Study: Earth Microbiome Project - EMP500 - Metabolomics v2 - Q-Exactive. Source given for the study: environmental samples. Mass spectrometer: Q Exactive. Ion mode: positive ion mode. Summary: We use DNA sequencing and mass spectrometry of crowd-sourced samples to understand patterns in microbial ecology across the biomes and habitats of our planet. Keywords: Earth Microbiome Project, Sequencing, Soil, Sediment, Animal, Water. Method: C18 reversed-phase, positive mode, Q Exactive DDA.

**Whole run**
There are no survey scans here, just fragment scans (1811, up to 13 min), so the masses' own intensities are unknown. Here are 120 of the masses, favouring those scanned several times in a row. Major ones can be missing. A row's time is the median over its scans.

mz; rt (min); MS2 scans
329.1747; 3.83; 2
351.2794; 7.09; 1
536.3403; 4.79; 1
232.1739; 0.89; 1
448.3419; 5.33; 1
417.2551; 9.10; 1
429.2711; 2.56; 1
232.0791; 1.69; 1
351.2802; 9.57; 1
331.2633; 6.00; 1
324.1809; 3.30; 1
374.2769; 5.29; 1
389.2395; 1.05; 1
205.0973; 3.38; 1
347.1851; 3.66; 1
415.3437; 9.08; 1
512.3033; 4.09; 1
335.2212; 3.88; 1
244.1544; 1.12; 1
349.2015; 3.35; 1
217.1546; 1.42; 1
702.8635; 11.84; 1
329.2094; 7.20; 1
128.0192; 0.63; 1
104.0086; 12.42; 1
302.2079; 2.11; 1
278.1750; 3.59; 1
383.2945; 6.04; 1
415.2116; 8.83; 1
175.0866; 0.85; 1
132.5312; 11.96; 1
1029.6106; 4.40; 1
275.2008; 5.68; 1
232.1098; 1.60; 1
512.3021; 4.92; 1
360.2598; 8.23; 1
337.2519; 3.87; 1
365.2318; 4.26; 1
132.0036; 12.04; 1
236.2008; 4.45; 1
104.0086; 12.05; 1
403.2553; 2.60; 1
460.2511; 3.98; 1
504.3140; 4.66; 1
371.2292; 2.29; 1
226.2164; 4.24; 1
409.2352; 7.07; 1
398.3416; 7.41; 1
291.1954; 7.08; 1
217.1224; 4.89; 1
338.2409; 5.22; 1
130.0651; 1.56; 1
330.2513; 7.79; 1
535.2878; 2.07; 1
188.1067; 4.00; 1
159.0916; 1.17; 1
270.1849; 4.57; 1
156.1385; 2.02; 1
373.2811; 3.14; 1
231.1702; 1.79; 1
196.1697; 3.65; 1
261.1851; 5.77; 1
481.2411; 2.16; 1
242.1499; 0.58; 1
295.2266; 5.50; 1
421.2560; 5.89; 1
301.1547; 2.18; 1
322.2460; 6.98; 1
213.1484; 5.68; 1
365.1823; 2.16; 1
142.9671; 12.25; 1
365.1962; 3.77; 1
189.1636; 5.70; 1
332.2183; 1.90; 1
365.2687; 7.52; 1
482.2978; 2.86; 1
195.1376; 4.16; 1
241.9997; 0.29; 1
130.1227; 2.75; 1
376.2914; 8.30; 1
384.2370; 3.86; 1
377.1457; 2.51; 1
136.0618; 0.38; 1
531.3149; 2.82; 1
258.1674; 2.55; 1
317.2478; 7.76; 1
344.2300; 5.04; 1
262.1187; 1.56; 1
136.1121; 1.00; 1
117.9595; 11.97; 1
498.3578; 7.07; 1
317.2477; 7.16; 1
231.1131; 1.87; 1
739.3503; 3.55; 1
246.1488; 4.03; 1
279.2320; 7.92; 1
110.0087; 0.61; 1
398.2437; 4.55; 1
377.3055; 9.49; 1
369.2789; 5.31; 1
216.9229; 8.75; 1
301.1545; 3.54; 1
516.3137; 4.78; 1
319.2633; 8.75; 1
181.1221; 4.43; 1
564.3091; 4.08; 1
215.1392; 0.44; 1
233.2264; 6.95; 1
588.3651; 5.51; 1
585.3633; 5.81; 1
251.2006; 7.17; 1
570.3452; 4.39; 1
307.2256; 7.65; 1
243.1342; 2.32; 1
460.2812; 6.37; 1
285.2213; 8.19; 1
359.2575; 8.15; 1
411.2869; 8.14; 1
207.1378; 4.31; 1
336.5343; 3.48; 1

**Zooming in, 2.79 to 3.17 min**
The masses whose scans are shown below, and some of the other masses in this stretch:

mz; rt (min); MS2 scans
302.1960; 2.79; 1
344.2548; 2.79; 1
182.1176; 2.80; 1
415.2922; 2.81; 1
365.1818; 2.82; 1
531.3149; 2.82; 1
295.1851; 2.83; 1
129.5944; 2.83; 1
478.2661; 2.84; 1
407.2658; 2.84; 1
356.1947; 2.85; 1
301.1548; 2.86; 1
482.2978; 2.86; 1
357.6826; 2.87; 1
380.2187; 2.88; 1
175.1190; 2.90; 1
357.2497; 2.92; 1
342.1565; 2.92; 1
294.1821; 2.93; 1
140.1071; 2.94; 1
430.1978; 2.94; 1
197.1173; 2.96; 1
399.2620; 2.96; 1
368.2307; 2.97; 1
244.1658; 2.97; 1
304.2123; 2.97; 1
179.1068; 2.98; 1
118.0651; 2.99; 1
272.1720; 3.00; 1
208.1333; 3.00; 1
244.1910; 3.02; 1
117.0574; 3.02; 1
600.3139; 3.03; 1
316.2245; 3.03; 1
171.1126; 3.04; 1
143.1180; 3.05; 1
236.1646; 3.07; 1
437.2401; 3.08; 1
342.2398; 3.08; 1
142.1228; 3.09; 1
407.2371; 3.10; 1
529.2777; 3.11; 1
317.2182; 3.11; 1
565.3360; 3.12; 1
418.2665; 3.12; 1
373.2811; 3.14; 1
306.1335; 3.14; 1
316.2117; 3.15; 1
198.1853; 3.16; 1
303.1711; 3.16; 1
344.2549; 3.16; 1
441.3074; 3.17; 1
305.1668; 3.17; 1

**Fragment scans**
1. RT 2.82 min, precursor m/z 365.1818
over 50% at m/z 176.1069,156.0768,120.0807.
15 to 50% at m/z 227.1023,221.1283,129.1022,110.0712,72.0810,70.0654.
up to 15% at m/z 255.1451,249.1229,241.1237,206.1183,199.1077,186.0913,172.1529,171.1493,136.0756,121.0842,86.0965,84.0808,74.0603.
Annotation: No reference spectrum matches. Candidate ion formulas, none certain: C17H25N4O5+ 0.42. By mass alone: 171.1493 C9H19N2O+, 156.0768 C6H10N3O2+, 136.0756 C8H10NO+, 129.1022 C6H13N2O+, 120.0807 C8H10N+, 110.0712 C5H8N3+, 86.0965 C5H12N+, 84.0808 C5H10N+, 74.0603 C3H8NO+, 72.0810 C4H10N+, 70.0654 C4H8N+. Often a marker: 120.0807 (phenylalanine immonium), 110.0712 (histidine immonium), 70.0654 (proline immonium); isomers are possible.

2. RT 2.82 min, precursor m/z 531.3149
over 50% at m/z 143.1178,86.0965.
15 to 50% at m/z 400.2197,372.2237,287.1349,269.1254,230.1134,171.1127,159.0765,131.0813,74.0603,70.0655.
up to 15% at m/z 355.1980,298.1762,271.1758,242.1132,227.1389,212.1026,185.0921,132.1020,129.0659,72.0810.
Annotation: Best ion formula, uncertain: C23H43N6O8+. This spectrum alone may not be enough to confirm it. Estimated probability 0.53.
Peaks: 400.2197 C17H30N5O6+ loss of C6H13NO2 | 372.2237 C16H30N5O5+ loss of C7H13NO3 | 355.1980 C16H27N4O5+ loss of C7H16N2O3 | 298.1762 C14H24N3O4+ | 287.1349 C11H19N4O5+ | 271.1758 C12H23N4O3+ | 242.1132 C10H16N3O4+ | 230.1134 C9H16N3O4+ | 227.1389 C11H19N2O3+ | 212.1026 C9H14N3O3+ | 185.0921 C8H13N2O3+ | 171.1127 C8H15N2O2+ | 159.0765 C6H11N2O3+ | 143.1178 C7H15N2O+ | 132.1020 C6H14NO2+ | 129.0659 C5H9N2O2+ | 86.0965 C5H12N+ | 74.0603 C3H8NO+ | 72.0810 C4H10N+ | 70.0655 C4H8N+

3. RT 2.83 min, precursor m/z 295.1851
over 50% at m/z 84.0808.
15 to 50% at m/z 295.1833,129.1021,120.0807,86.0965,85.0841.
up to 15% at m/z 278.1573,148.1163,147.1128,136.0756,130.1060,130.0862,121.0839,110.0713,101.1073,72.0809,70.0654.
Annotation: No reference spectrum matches. No formula scored well. By mass alone: 147.1128 C6H15N2O2+, 136.0756 C8H10NO+, 130.0862 C6H12NO2+, 129.1021 C6H13N2O+, 120.0807 C8H10N+, 101.1073 C5H13N2+, 86.0965 C5H12N+, 84.0808 C5H10N+, 72.0809 C4H10N+, 70.0654 C4H8N+. Often a marker: 120.0807 (phenylalanine immonium), 86.0965 (leucine or isoleucine immonium), 84.0808 (lysine or pipecolate immonium); isomers are possible.

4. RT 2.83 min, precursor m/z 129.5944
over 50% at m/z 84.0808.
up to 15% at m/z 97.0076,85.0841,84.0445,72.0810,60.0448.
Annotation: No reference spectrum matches. No formula scored well.

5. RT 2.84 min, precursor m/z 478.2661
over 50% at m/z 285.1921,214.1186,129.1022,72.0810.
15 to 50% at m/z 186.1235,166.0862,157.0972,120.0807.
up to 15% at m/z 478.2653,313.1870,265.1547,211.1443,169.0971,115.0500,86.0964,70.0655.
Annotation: Ion C23H36N5O6+, likely [M+H]+ of C23H35N5O6; structure open. Estimated probability 1.00.
Peaks: 478.2653 C23H36N5O6+ precursor | 313.1870 C14H25N4O4+ loss of C9H11NO2 | 285.1921 C13H25N4O3+ loss of C10H11NO3 | 265.1547 C14H21N2O3+ | 214.1186 C9H16N3O3+ | 186.1235 C8H16N3O2+ | 169.0971 C8H13N2O2+ | 166.0862 C9H12NO2+ | 157.0972 C7H13N2O2+ | 129.1022 C6H13N2O+ | 120.0807 C8H10N+ | 115.0500 C4H7N2O2+ | 86.0964 C5H12N+ | 72.0810 C4H10N+ | 70.0655 C4H8N+
Possible structures for C23H35N5O6 [M+H]+ (probability): 0.24 CC(C)C(N)C(=O)NCC(=O)NCC(=O)NC(C(=O)NC(Cc1ccccc1)C(=O)O)C(C)C (in silico) | 0.76 something else

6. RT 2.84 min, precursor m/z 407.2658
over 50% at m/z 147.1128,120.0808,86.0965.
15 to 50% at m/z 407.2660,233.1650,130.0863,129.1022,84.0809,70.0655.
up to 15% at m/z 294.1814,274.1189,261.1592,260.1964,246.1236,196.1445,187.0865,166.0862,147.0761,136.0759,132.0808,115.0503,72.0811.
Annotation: Ion C21H35N4O4+, likely [M+H]+ of C21H34N4O4; structure open. Estimated probability 0.97.
Peaks: 407.2660 C21H35N4O4+ precursor | 294.1814 C15H24N3O3+ loss of C6H11NO | 261.1592 C15H21N2O2+ loss of C6H14N2O2 | 260.1964 C12H26N3O3+ loss of C9H9NO | 246.1236 C13H16N3O2+ loss of C8H19NO2 | 233.1650 C14H21N2O+ loss of C7H14N2O3 | 187.0865 C11H11N2O+ | 166.0862 C9H12NO2+ | 147.1128 C6H15N2O2+ | 147.0761 C5H11N2O3+ | 132.0808 C9H10N+ | 130.0863 C6H12NO2+ | 129.1022 C6H13N2O+ | 120.0808 C8H10N+ | 115.0503 C4H7N2O2+ | 86.0965 C5H12N+ | 84.0809 C5H10N+ | 72.0811 C4H10N+ | 70.0655 C4H8N+
Possible structures for C21H34N4O4 [M+H]+ (probability): 0.19 phenylalanylleucyllysine, CC(C)CC(NC(=O)C(N)Cc1ccccc1)C(=O)NC(CCCCN)C(=O)O | 0.13 FIK, CCC(C)C(NC(=O)C(N)Cc1ccccc1)C(=O)NC(CCCCN)C(=O)O | 0.03 leucylphenylalanyllysine, CC(C)CC(N)C(=O)NC(Cc1ccccc1)C(=O)NC(CCCCN)C(=O)O | 0.65 something else

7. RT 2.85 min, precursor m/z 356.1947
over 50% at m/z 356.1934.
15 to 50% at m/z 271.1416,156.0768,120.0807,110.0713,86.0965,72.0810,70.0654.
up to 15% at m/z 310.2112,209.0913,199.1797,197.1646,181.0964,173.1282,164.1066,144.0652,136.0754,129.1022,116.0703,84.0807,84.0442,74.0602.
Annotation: Best ion formula, uncertain: C18H27N3NaO3+. This ion alone may not settle the call. Estimated probability 0.66.
Peaks: 356.1934 C18H27N3NaO3+ precursor | 271.1416 C14H20N2NaO2+ loss of C4H7NO | 209.0913 C10H13N2O3+ loss of C8H14NNa | 199.1797 C11H23N2O+ loss of C7H4NNaO2 | 197.1646 C11H21N2O+ loss of C7H6NNaO2 | 181.0964 C9H13N2O2+ loss of C9H14NNaO | 173.1282 C8H17N2O2+ loss of C10H10NNaO | 164.1066 C10H14NO+ loss of C8H13N2NaO2 | 156.0768 C6H10N3O2+ | 144.0652 C6H10NO3+ | 136.0754 C8H10NO+ | 129.1022 C6H13N2O+ | 120.0807 C8H10N+ | 116.0703 C5H10NO2+ | 110.0713 C5H8N3+ | 86.0965 C5H12N+ | 84.0807 C5H10N+ | 84.0442 C4H6NO+ | 74.0602 C3H8NO+ | 72.0810 C4H10N+ | 70.0654 C4H8N+

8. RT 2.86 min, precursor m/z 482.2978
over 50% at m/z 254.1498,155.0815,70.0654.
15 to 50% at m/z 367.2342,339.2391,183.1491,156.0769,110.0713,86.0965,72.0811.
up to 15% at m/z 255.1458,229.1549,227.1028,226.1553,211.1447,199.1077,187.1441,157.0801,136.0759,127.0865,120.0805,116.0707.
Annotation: Ion C23H40N5O6+, likely [M+H]+ of C23H39N5O6; structure open. Estimated probability 0.96.
Peaks: 367.2342 C18H31N4O4+ loss of C5H9NO2 | 339.2391 C17H31N4O3+ loss of C6H9NO3 | 255.1458 C11H19N4O3+ | 254.1498 C12H20N3O3+ | 229.1549 C11H21N2O3+ | 227.1028 C10H15N2O4+ | 226.1553 C11H20N3O2+ | 211.1447 C11H19N2O2+ | 199.1077 C9H15N2O3+ | 187.1441 C9H19N2O2+ | 183.1491 C10H19N2O+ | 156.0769 C6H10N3O2+ | 155.0815 C7H11N2O2+ | 136.0759 C8H10NO+ | 127.0865 C6H11N2O+ | 120.0805 C8H10N+ | 116.0707 C5H10NO2+ | 110.0713 C5H8N3+ | 86.0965 C5H12N+ | 72.0811 C4H10N+ | 70.0654 C4H8N+

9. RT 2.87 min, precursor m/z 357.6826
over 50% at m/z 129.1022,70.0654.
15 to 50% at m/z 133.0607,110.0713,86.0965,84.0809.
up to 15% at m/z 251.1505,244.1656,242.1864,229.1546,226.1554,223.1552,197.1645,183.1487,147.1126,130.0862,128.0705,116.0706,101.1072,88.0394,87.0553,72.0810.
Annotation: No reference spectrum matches. No formula scored well. By mass alone: 147.1126 C6H15N2O2+, 130.0862 C6H12NO2+, 129.1022 C6H13N2O+, 128.0705 C6H10NO2+, 116.0706 C5H10NO2+, 110.0713 C5H8N3+, 88.0394 C3H6NO2+, 87.0553 C3H7N2O+, 86.0965 C5H12N+, 84.0809 C5H10N+, 72.0810 C4H10N+, 70.0654 C4H8N+. Often a marker: 110.0713 (histidine immonium), 86.0965 (leucine or isoleucine immonium), 84.0809 (lysine or pipecolate immonium); isomers are possible.

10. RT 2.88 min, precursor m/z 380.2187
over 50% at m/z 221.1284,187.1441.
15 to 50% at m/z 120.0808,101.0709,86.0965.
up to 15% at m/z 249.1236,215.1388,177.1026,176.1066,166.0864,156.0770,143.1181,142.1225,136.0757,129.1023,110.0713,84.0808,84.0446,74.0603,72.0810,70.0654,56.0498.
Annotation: Ion C19H30N3O5+, likely [M+H]+ of C19H29N3O5; structure open. Estimated probability 0.99.
Peaks: 249.1236 C13H17N2O3+ loss of C6H13NO2 | 221.1284 C12H17N2O2+ loss of C7H13NO3 | 215.1388 C10H19N2O3+ loss of C9H11NO2 | 187.1441 C9H19N2O2+ loss of C10H11NO3 | 177.1026 C10H13N2O+ | 176.1066 C11H14NO+ | 166.0864 C9H12NO2+ | 156.0770 C6H10N3O2+ | 143.1181 C7H15N2O+ | 142.1225 C8H16NO+ | 136.0757 C8H10NO+ | 129.1023 C6H13N2O+ | 120.0808 C8H10N+ | 110.0713 C5H8N3+ | 101.0709 C4H9N2O+ | 86.0965 C5H12N+ | 84.0808 C5H10N+ | 84.0446 C4H6NO+ | 74.0603 C3H8NO+ | 72.0810 C4H10N+ | 70.0654 C4H8N+ | 56.0498 C3H6N+
Possible structures for C19H29N3O5 [M+H]+ (probability): 0.16 Thr-Phe-Ile, CCC(C)C(NC(=O)C(Cc1ccccc1)NC(=O)C(N)C(C)O)C(=O)O | 0.05 Thr-Phe-Leu, CC(C)CC(NC(=O)C(Cc1ccccc1)NC(=O)C(N)C(C)O)C(=O)O | 0.79 something else

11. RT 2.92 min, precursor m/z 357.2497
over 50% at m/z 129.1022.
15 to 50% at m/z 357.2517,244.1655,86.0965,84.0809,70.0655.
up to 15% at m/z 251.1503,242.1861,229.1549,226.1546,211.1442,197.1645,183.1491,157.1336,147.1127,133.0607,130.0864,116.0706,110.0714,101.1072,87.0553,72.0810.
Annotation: [M+H]+ of C17H32N4O4; a weak lead is Lys-Leu-Pro, CC(C)CC(NC(=O)C(N)CCCCN)C(=O)N1CCCC1C(=O)O or something close to it. Estimated probability 0.51.
Peaks: 357.2517 C17H33N4O4+ precursor | 244.1655 C11H22N3O3+ loss of C6H11NO | 242.1861 C12H24N3O2+ loss of C5H9NO2 | 229.1549 C11H21N2O3+ loss of C6H12N2O | 226.1546 C11H20N3O2+ loss of C6H13NO2 | 197.1645 C11H21N2O+ loss of C6H12N2O3 | 183.1491 C10H19N2O+ loss of C7H14N2O3 | 147.1127 C6H15N2O2+ | 133.0607 C4H9N2O3+ | 130.0864 C6H12NO2+ | 129.1022 C6H13N2O+ | 116.0706 C5H10NO2+ | 110.0714 C5H8N3+ | 87.0553 C3H7N2O+ | 86.0965 C5H12N+ | 84.0809 C5H10N+ | 72.0810 C4H10N+ | 70.0655 C4H8N+
Possible structures for C17H32N4O4 [M+H]+ (probability): 0.11 Lys-Leu-Pro, CC(C)CC(NC(=O)C(N)CCCCN)C(=O)N1CCCC1C(=O)O | 0.11 Lys-Ile-Pro, CCC(C)C(NC(=O)C(N)CCCCN)C(=O)N1CCCC1C(=O)O | 0.78 something else

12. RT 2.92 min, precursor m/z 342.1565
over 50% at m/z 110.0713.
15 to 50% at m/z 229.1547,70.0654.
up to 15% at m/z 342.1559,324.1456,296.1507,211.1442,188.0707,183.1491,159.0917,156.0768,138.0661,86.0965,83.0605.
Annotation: Level 3: C17H19N5O3 | [M+H]+ | His Trp from METLIN or isomer | NC(Cc1c[nH]cn1)C(=O)NC(Cc1c[nH]c2ccccc12)C(=O)O.
Peaks: 342.1559 C17H20N5O3+ precursor | 324.1456 C17H18N5O2+ loss of H2O | 296.1507 C16H18N5O+ loss of CH2O2 | 188.0707 C11H10NO2+ loss of C6H10N4O | 159.0917 C10H11N2+ loss of C7H9N3O3 | 156.0768 C6H10N3O2+ loss of C11H10N2O | 138.0661 C6H8N3O+ | 110.0713 C5H8N3+ | 83.0605 C4H7N2+

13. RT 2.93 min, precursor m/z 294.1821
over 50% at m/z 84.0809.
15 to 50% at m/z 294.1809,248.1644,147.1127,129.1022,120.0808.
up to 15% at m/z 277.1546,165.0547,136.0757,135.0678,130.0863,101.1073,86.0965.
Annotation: [M+H]+ of C15H23N3O3; a weak lead is Lysylphenylalanine, NCCCCC(N)C(=O)NC(Cc1ccccc1)C(=O)O or something close to it. Estimated probability 0.53.
Peaks: 294.1809 C15H24N3O3+ precursor | 277.1546 C15H21N2O3+ loss of NH3 | 147.1127 C6H15N2O2+ loss of C9H9NO | 130.0863 C6H12NO2+ loss of C9H12N2O | 129.1022 C6H13N2O+ loss of C9H11NO2 | 120.0808 C8H10N+ loss of C7H14N2O3 | 101.1073 C5H13N2+ loss of C10H11NO3 | 86.0965 C5H12N+ | 84.0809 C5H10N+
Possible structures for C15H23N3O3 [M+H]+ (probability): 0.34 Lysylphenylalanine, NCCCCC(N)C(=O)NC(Cc1ccccc1)C(=O)O | 0.06 phenylalanyllysine, NCCCCC(NC(=O)C(N)Cc1ccccc1)C(=O)O | 0.60 something else

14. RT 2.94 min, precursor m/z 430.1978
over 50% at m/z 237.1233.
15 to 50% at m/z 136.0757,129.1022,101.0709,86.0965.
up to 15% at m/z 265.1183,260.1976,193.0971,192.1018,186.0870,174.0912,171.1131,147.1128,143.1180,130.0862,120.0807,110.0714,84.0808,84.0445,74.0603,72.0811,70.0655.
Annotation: Likely Thr-Tyr-Phe, CC(O)C(N)C(=O)NC(Cc1ccc(O)cc1)C(=O)NC(Cc1ccccc1)C(=O)O or a close isomer (C22H27N3O6, [M+H]+). Estimated probability 0.71.
Peaks: 265.1183 C13H17N2O4+ loss of C9H11NO2 | 237.1233 C12H17N2O3+ loss of C10H11NO3 | 193.0971 C10H13N2O2+ | 192.1018 C11H14NO2+ | 174.0912 C11H12NO+ | 171.1131 C8H15N2O2+ | 147.1128 C6H15N2O2+ | 143.1180 C7H15N2O+ | 136.0757 C8H10NO+ | 130.0862 C6H12NO2+ | 129.1022 C6H13N2O+ | 120.0807 C8H10N+ | 101.0709 C4H9N2O+ | 86.0965 C5H12N+ | 84.0808 C5H10N+ | 84.0445 C4H6NO+ | 74.0603 C3H8NO+ | 72.0811 C4H10N+ | 70.0655 C4H8N+

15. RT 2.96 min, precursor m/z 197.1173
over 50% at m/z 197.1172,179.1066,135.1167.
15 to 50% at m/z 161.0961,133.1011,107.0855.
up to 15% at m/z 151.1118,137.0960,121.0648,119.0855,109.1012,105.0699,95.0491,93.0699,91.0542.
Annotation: [M+H]+ of Loliolide (C11H16O3); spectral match. C1C(O)CC(C)(C)C2=CC(=O)OC12C.
Peaks: 197.1172 C11H17O3+ precursor | 179.1066 C11H15O2+ loss of H2O | 161.0961 C11H13O+ loss of 2 H2O | 151.1118 C10H15O+ loss of CH2O2 | 137.0960 C9H13O+ loss of C2H4O2 | 135.1167 C10H15+ loss of CH2O3 | 121.0648 C8H9O+ loss of C3H8O2 | 119.0855 C9H11+ loss of C2H6O3 | 109.1012 C8H13+ loss of C3H4O3 | 107.0855 C8H11+ loss of C3H6O3 | 105.0699 C8H9+ loss of C3H8O3 | 95.0491 C6H7O+ loss of C5H10O2 | 93.0699 C7H9+ loss of C4H8O3 | 91.0542 C7H7+ loss of C4H10O3

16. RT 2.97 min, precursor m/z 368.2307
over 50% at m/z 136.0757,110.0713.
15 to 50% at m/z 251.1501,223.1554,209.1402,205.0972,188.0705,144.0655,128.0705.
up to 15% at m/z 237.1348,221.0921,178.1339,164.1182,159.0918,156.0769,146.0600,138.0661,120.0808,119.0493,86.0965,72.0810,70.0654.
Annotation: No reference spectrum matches. No formula scored well. By mass alone: 164.1182 C9H14N3+, 159.0918 C10H11N2+, 156.0769 C6H10N3O2+, 144.0655 C6H10NO3+, 138.0661 C6H8N3O+, 136.0757 C8H10NO+, 128.0705 C6H10NO2+, 120.0808 C8H10N+, 110.0713 C5H8N3+, 86.0965 C5H12N+, 72.0810 C4H10N+, 70.0654 C4H8N+. Often a marker: 136.0757 (tyrosine immonium), 110.0713 (histidine immonium); isomers are possible.

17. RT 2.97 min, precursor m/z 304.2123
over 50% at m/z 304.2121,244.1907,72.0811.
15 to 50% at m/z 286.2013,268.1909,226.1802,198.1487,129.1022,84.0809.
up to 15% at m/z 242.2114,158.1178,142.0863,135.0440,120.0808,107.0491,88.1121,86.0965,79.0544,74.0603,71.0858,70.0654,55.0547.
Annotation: Best ion formula, uncertain: C15H30NO5+. Estimated probability 0.71.
Peaks: 304.2121 C15H30NO5+ precursor | 286.2013 C15H28NO4+ loss of H2O | 268.1909 C15H26NO3+ loss of 2 H2O | 244.1907 C13H26NO3+ loss of C2H4O2 | 242.2114 C14H28NO2+ loss of CH2O3 | 226.1802 C13H24NO2+ loss of C2H6O3 | 198.1487 C11H20NO2+ loss of C4H10O3 | 158.1178 C8H16NO2+ loss of C7H14O3 | 142.0863 C7H12NO2+ loss of C8H18O3 | 135.0440 C8H7O2+ | 120.0808 C8H10N+ | 107.0491 C7H7O+ | 88.1121 C5H14N+ | 86.0965 C5H12N+ | 84.0809 C5H10N+ | 79.0544 C6H7+ | 74.0603 C3H8NO+ | 72.0811 C4H10N+ | 71.0858 C5H11+ | 70.0654 C4H8N+ | 55.0547 C4H7+

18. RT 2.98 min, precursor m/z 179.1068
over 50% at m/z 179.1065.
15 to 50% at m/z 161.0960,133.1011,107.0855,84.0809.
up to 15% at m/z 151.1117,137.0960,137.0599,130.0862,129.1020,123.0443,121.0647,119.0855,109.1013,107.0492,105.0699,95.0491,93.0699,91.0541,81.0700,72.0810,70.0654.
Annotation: Appears at about the same time as scan 15, and the two masses fit one molecule, C11H16O3, as [M+H]+ there and [M+H-H2O]+ here. From this scan alone: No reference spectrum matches. No formula scored well. Losses from the precursor: H2O to 161.0960, C2H2O to 137.0960, C2H4O2 to 119.0855. By mass alone: 151.1117 C10H15O+, 137.0960 C9H13O+, 137.0599 C8H9O2+, 123.0443 C7H7O2+, 121.0647 C8H9O+, 119.0855 C9H11+, 109.1013 C8H13+, 107.0855 C8H11+, 107.0492 C7H7O+, 105.0699 C8H9+, 95.0491 C6H7O+, 93.0699 C7H9+, 91.0541 C7H7+, 84.0809 C5H10N+, 81.0700 C6H9+, 72.0810 C4H10N+, 70.0654 C4H8N+. Often a marker: 84.0809 (lysine or pipecolate immonium); isomers are possible.

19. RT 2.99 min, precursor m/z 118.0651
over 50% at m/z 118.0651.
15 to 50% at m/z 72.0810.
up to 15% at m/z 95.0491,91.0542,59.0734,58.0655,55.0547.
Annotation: Best ion formula, uncertain: C8H8N+.

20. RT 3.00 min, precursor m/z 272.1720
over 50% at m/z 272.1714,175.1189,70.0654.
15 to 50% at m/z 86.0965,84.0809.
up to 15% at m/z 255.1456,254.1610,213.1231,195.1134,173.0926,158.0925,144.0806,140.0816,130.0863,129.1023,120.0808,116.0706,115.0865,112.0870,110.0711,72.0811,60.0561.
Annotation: Ion C11H22N5O3+, likely [M+H]+ of C11H21N5O3; structure open. This scan alone may not settle the call. Estimated probability 0.90.
Peaks: 272.1714 C11H22N5O3+ precursor | 255.1456 C11H19N4O3+ loss of NH3 | 254.1610 C11H20N5O2+ loss of H2O | 213.1231 C10H17N2O3+ loss of CH5N3 | 175.1189 C6H15N4O2+ loss of C5H7NO | 173.0926 C7H13N2O3+ loss of C4H9N3 | 158.0925 C6H12N3O2+ loss of C5H10N2O | 140.0816 C6H10N3O+ loss of C5H12N2O2 | 130.0863 C6H12NO2+ loss of C5H10N4O | 129.1023 C6H13N2O+ loss of C5H9N3O2 | 120.0808 C8H10N+ loss of C3H12N4O3 | 116.0706 C5H10NO2+ loss of C6H12N4O | 115.0865 C5H11N2O+ loss of C6H11N3O2 | 112.0870 C5H10N3+ loss of C6H12N2O3 | 110.0711 C5H8N3+ loss of C6H14N2O3 | 86.0965 C5H12N+ loss of C6H10N4O3 | 84.0809 C5H10N+ loss of C6H12N4O3 | 72.0811 C4H10N+ | 70.0654 C4H8N+
Possible structures for C11H21N5O3 [M+H]+ (probability): 0.36 NC(N)=NCCCC(N)C(=O)N1CCCC1C(=O)O | 0.06 Prolylarginine, N=C(N)NCCCC(NC(=O)C1CCCN1)C(=O)O | 0.58 something else

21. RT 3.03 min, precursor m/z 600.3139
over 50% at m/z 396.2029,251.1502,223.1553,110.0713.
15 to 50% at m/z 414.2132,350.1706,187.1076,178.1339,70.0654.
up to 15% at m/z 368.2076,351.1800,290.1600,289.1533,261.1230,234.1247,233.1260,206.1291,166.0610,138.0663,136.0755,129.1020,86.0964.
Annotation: Ion C29H42N7O7+, likely [M+H]+ of C29H41N7O7; structure open. Estimated probability 0.92. Likely class: Polypeptides.
Peaks: 414.2132 C21H28N5O4+ loss of C8H14N2O3 | 351.1800 C19H27O6+ | 350.1706 C17H24N3O5+ | 290.1600 C13H24NO6+ | 261.1230 C14H17N2O3+ | 251.1502 C12H19N4O2+ | 223.1553 C11H19N4O+ | 206.1291 C11H16N3O+ | 187.1076 C8H15N2O3+ | 178.1339 C10H16N3+ | 138.0663 C6H8N3O+ | 136.0755 C8H10NO+ | 110.0713 C5H8N3+ | 86.0964 C5H12N+ | 70.0654 C4H8N+
Possible structures for C29H41N7O7 [M+H]+ (probability): 0.10 CCC(C)C(NC(=O)C(N)Cc1cnc[nH]1)C(=O)NC(Cc1ccc(O)cc1)C(=O)N1CCCC1C(=O)NC(C)C(=O)O (in silico) | 0.04 CC(C)CC(NC(=O)C(N)Cc1cnc[nH]1)C(=O)NC(Cc1ccc(O)cc1)C(=O)N1CCCC1C(=O)NC(C)C(=O)O (in silico) | 0.86 something else

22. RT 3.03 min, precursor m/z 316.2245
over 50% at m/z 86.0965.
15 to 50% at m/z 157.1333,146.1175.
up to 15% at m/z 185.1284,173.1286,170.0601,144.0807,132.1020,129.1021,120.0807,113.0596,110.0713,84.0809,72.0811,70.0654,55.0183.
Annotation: [M+H]+ of C15H29N3O4; a weak lead is Ala-Leu-Ile, CCC(C)C(NC(=O)C(CC(C)C)NC(=O)C(C)N)C(=O)O or something close to it. Estimated probability 0.51.
Peaks: 185.1284 C9H17N2O2+ loss of C6H13NO2 | 157.1333 C8H17N2O+ loss of C7H13NO3 | 146.1175 C7H16NO2+ loss of C8H14N2O2 | 129.1021 C6H13N2O+ loss of C9H17NO3 | 113.0596 C6H9O2+ | 86.0965 C5H12N+ | 84.0809 C5H10N+ | 72.0811 C4H10N+ | 70.0654 C4H8N+ | 55.0183 C3H3O+

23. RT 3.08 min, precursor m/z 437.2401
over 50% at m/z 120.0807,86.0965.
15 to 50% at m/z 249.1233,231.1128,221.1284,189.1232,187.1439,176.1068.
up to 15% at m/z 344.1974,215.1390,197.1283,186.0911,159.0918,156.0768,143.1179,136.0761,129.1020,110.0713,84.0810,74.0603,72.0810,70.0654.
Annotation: Ion C21H33N4O6+, likely [M+H]+ of C21H32N4O6; structure open. Estimated probability 0.96. Likely class: Polypeptides.
Peaks: 344.1974 C19H26N3O3+ loss of C2H7NO3 | 249.1233 C13H17N2O3+ loss of C8H16N2O3 | 231.1128 C13H15N2O2+ | 221.1284 C12H17N2O2+ | 215.1390 C10H19N2O3+ | 197.1283 C10H17N2O2+ | 189.1232 C8H17N2O3+ | 187.1439 C9H19N2O2+ | 186.0911 C12H12NO+ | 176.1068 C11H14NO+ | 136.0761 C8H10NO+ | 129.1020 C6H13N2O+ | 120.0807 C8H10N+ | 110.0713 C5H8N3+ | 86.0965 C5H12N+ | 84.0810 C5H10N+ | 74.0603 C3H8NO+ | 72.0810 C4H10N+ | 70.0654 C4H8N+

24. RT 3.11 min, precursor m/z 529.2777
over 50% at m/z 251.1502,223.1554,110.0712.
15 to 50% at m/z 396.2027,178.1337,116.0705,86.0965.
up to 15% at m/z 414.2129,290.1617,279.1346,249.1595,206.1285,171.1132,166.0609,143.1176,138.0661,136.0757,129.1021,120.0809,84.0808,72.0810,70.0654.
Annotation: Ion C26H37N6O6+, likely [M+H]+ of C26H36N6O6; structure open. Estimated probability 1.00.
Peaks: 414.2129 C21H28N5O4+ loss of C5H9NO2 | 396.2027 C21H26N5O3+ loss of C5H11NO3 | 251.1502 C12H19N4O2+ | 223.1554 C11H19N4O+ | 206.1285 C11H16N3O+ | 178.1337 C10H16N3+ | 166.0609 C7H8N3O2+ | 138.0661 C6H8N3O+ | 136.0757 C8H10NO+ | 129.1021 C6H13N2O+ | 120.0809 C8H10N+ | 116.0705 C5H10NO2+ | 110.0712 C5H8N3+ | 86.0965 C5H12N+ | 72.0810 C4H10N+ | 70.0654 C4H8N+

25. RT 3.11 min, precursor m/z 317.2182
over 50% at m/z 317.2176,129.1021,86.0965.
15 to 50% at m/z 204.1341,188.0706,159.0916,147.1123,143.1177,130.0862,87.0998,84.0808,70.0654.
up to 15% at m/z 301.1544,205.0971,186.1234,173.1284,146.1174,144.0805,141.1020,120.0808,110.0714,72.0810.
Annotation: Composition C14H29N4O4+; not identified further. Estimated probability 1.00.
Peaks: 317.2176 C14H29N4O4+ precursor | 204.1341 C8H18N3O3+ loss of C6H11NO | 186.1234 C8H16N3O2+ loss of C6H13NO2 | 173.1284 C8H17N2O2+ loss of C6H12N2O2 | 159.0916 C10H11N2+ | 147.1123 C6H15N2O2+ loss of C8H14N2O2 | 146.1174 C7H16NO2+ loss of C7H13N3O2 | 144.0805 C10H10N+ | 143.1177 C7H15N2O+ loss of C7H14N2O3 | 141.1020 C7H13N2O+ loss of C7H16N2O3 | 130.0862 C6H12NO2+ loss of C8H17N3O2 | 129.1021 C6H13N2O+ loss of C8H16N2O3 | 120.0808 C8H10N+ | 110.0714 C5H8N3+ | 86.0965 C5H12N+ | 84.0808 C5H10N+ | 72.0810 C4H10N+ | 70.0654 C4H8N+

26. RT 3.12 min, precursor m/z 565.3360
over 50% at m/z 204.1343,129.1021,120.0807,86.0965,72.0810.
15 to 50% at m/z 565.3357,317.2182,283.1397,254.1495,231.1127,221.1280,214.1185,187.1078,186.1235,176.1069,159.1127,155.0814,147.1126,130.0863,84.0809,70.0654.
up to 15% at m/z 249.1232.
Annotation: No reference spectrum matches. No formula scored well. By mass alone: 159.1127 C7H15N2O2+, 155.0814 C7H11N2O2+, 147.1126 C6H15N2O2+, 130.0863 C6H12NO2+, 129.1021 C6H13N2O+, 120.0807 C8H10N+, 86.0965 C5H12N+, 84.0809 C5H10N+, 72.0810 C4H10N+, 70.0654 C4H8N+. Often a marker: 120.0807 (phenylalanine immonium), 86.0965 (leucine or isoleucine immonium), 84.0809 (lysine or pipecolate immonium); isomers are possible.

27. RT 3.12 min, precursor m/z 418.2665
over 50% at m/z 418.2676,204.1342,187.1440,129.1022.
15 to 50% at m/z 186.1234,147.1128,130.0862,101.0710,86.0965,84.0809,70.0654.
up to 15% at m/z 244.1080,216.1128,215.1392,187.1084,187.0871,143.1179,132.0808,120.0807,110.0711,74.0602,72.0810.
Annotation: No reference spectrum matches. Candidate ion formulas, none certain: C18H36N5O6+ 0.82. The first would be C18H35N5O6 as [M+H]+. If C18H36N5O6+: assigned ions: 216.1128 C12H14N3O+, 215.1392 C10H19N2O3+, 204.1342 C8H18N3O3+, 187.1440 C9H19N2O2+, 187.1084 C8H15N2O3+, 187.0871 C11H11N2O+, 186.1234 C8H16N3O2+, 147.1128 C6H15N2O2+, 143.1179 C7H15N2O+, 132.0808 C9H10N+, 130.0862 C6H12NO2+, 129.1022 C6H13N2O+, 120.0807 C8H10N+, 110.0711 C5H8N3+, 101.0710 C4H9N2O+, 86.0965 C5H12N+, 84.0809 C5H10N+, 74.0602 C3H8NO+, 72.0810 C4H10N+, 70.0654 C4H8N+.

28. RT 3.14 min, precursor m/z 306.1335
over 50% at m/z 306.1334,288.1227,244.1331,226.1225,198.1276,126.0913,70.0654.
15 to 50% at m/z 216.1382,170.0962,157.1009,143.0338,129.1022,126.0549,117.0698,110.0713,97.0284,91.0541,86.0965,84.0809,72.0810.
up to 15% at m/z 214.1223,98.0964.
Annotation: Composition C16H20NO5+; not identified further. Estimated probability 0.99.
Peaks: 306.1334 C16H20NO5+ precursor | 288.1227 C16H18NO4+ loss of H2O | 244.1331 C15H18NO2+ loss of CH2O3 | 226.1225 C15H16NO+ loss of CH4O4 | 216.1382 C14H18NO+ loss of C2H2O4 | 214.1223 C14H16NO+ loss of C2H4O4 | 198.1276 C14H16N+ loss of C2H4O5 | 170.0962 C12H12N+ loss of C4H8O5 | 157.1009 C12H13+ loss of C4H7NO5 | 143.0338 C6H7O4+ loss of C10H13NO | 126.0913 C7H12NO+ loss of C9H8O4 | 126.0549 C6H8NO2+ loss of C10H12O3 | 117.0698 C9H9+ loss of C7H11NO5 | 98.0964 C6H12N+ | 97.0284 C5H5O2+ | 91.0541 C7H7+ | 86.0965 C5H12N+ | 84.0809 C5H10N+ | 72.0810 C4H10N+ | 70.0654 C4H8N+

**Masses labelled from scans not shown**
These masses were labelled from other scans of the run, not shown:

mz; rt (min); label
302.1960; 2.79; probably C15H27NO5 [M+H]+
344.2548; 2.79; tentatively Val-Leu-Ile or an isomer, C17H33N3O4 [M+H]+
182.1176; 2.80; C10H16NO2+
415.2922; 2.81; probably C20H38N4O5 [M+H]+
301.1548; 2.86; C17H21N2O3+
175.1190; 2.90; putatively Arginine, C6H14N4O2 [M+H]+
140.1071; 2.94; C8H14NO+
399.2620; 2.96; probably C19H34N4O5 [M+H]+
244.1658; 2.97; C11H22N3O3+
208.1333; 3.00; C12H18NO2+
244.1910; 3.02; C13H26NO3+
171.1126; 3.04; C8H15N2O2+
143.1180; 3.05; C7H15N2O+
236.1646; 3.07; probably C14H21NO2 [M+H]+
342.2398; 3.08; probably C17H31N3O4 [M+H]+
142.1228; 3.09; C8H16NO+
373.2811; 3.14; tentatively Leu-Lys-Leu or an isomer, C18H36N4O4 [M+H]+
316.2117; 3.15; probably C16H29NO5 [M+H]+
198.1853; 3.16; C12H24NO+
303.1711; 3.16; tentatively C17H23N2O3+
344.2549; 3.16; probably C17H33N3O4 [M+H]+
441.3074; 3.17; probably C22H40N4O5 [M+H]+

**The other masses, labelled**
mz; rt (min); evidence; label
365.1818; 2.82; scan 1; unassigned
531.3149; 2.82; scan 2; tentatively C23H43N6O8+
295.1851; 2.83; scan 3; unassigned
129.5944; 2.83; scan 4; unassigned
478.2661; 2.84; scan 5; probably C23H35N5O6 [M+H]+
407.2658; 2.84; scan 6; probably C21H34N4O4 [M+H]+
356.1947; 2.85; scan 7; tentatively C18H27N3NaO3+
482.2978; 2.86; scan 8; probably C23H39N5O6 [M+H]+
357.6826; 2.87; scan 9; unassigned
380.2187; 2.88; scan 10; probably C19H29N3O5 [M+H]+
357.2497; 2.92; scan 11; tentatively Lys-Leu-Pro or an isomer, C17H32N4O4 [M+H]+
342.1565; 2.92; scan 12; tentatively His Trp from METLIN or an isomer, C17H19N5O3 [M+H]+
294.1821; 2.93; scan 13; tentatively Lysylphenylalanine or an isomer, C15H23N3O3 [M+H]+
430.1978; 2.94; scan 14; likely Thr-Tyr-Phe or an isomer, C22H27N3O6 [M+H]+
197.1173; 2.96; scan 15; putatively Loliolide, C11H16O3 [M+H]+
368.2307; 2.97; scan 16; unassigned
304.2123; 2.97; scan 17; tentatively C15H30NO5+
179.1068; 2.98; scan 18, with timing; probably [M+H-H2O]+ of the molecule that gives 197.1173 (putatively Loliolide)
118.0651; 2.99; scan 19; tentatively C8H8N+
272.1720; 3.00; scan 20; probably C11H21N5O3 [M+H]+
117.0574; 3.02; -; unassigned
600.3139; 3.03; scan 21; probably C29H41N7O7 [M+H]+
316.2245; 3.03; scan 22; tentatively Ala-Leu-Ile or an isomer, C15H29N3O4 [M+H]+
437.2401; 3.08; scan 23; probably C21H32N4O6 [M+H]+
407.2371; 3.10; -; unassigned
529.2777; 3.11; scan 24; probably C26H36N6O6 [M+H]+
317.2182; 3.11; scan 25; C14H29N4O4+
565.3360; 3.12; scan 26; unassigned
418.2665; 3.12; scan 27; unassigned
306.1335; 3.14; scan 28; C16H20NO5+
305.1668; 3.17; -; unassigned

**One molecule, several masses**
- At 2.96 min, 2 masses probably come from one molecule, putatively Loliolide (C11H16O3): 197.1173 [M+H]+ and 179.1068 [M+H-H2O]+.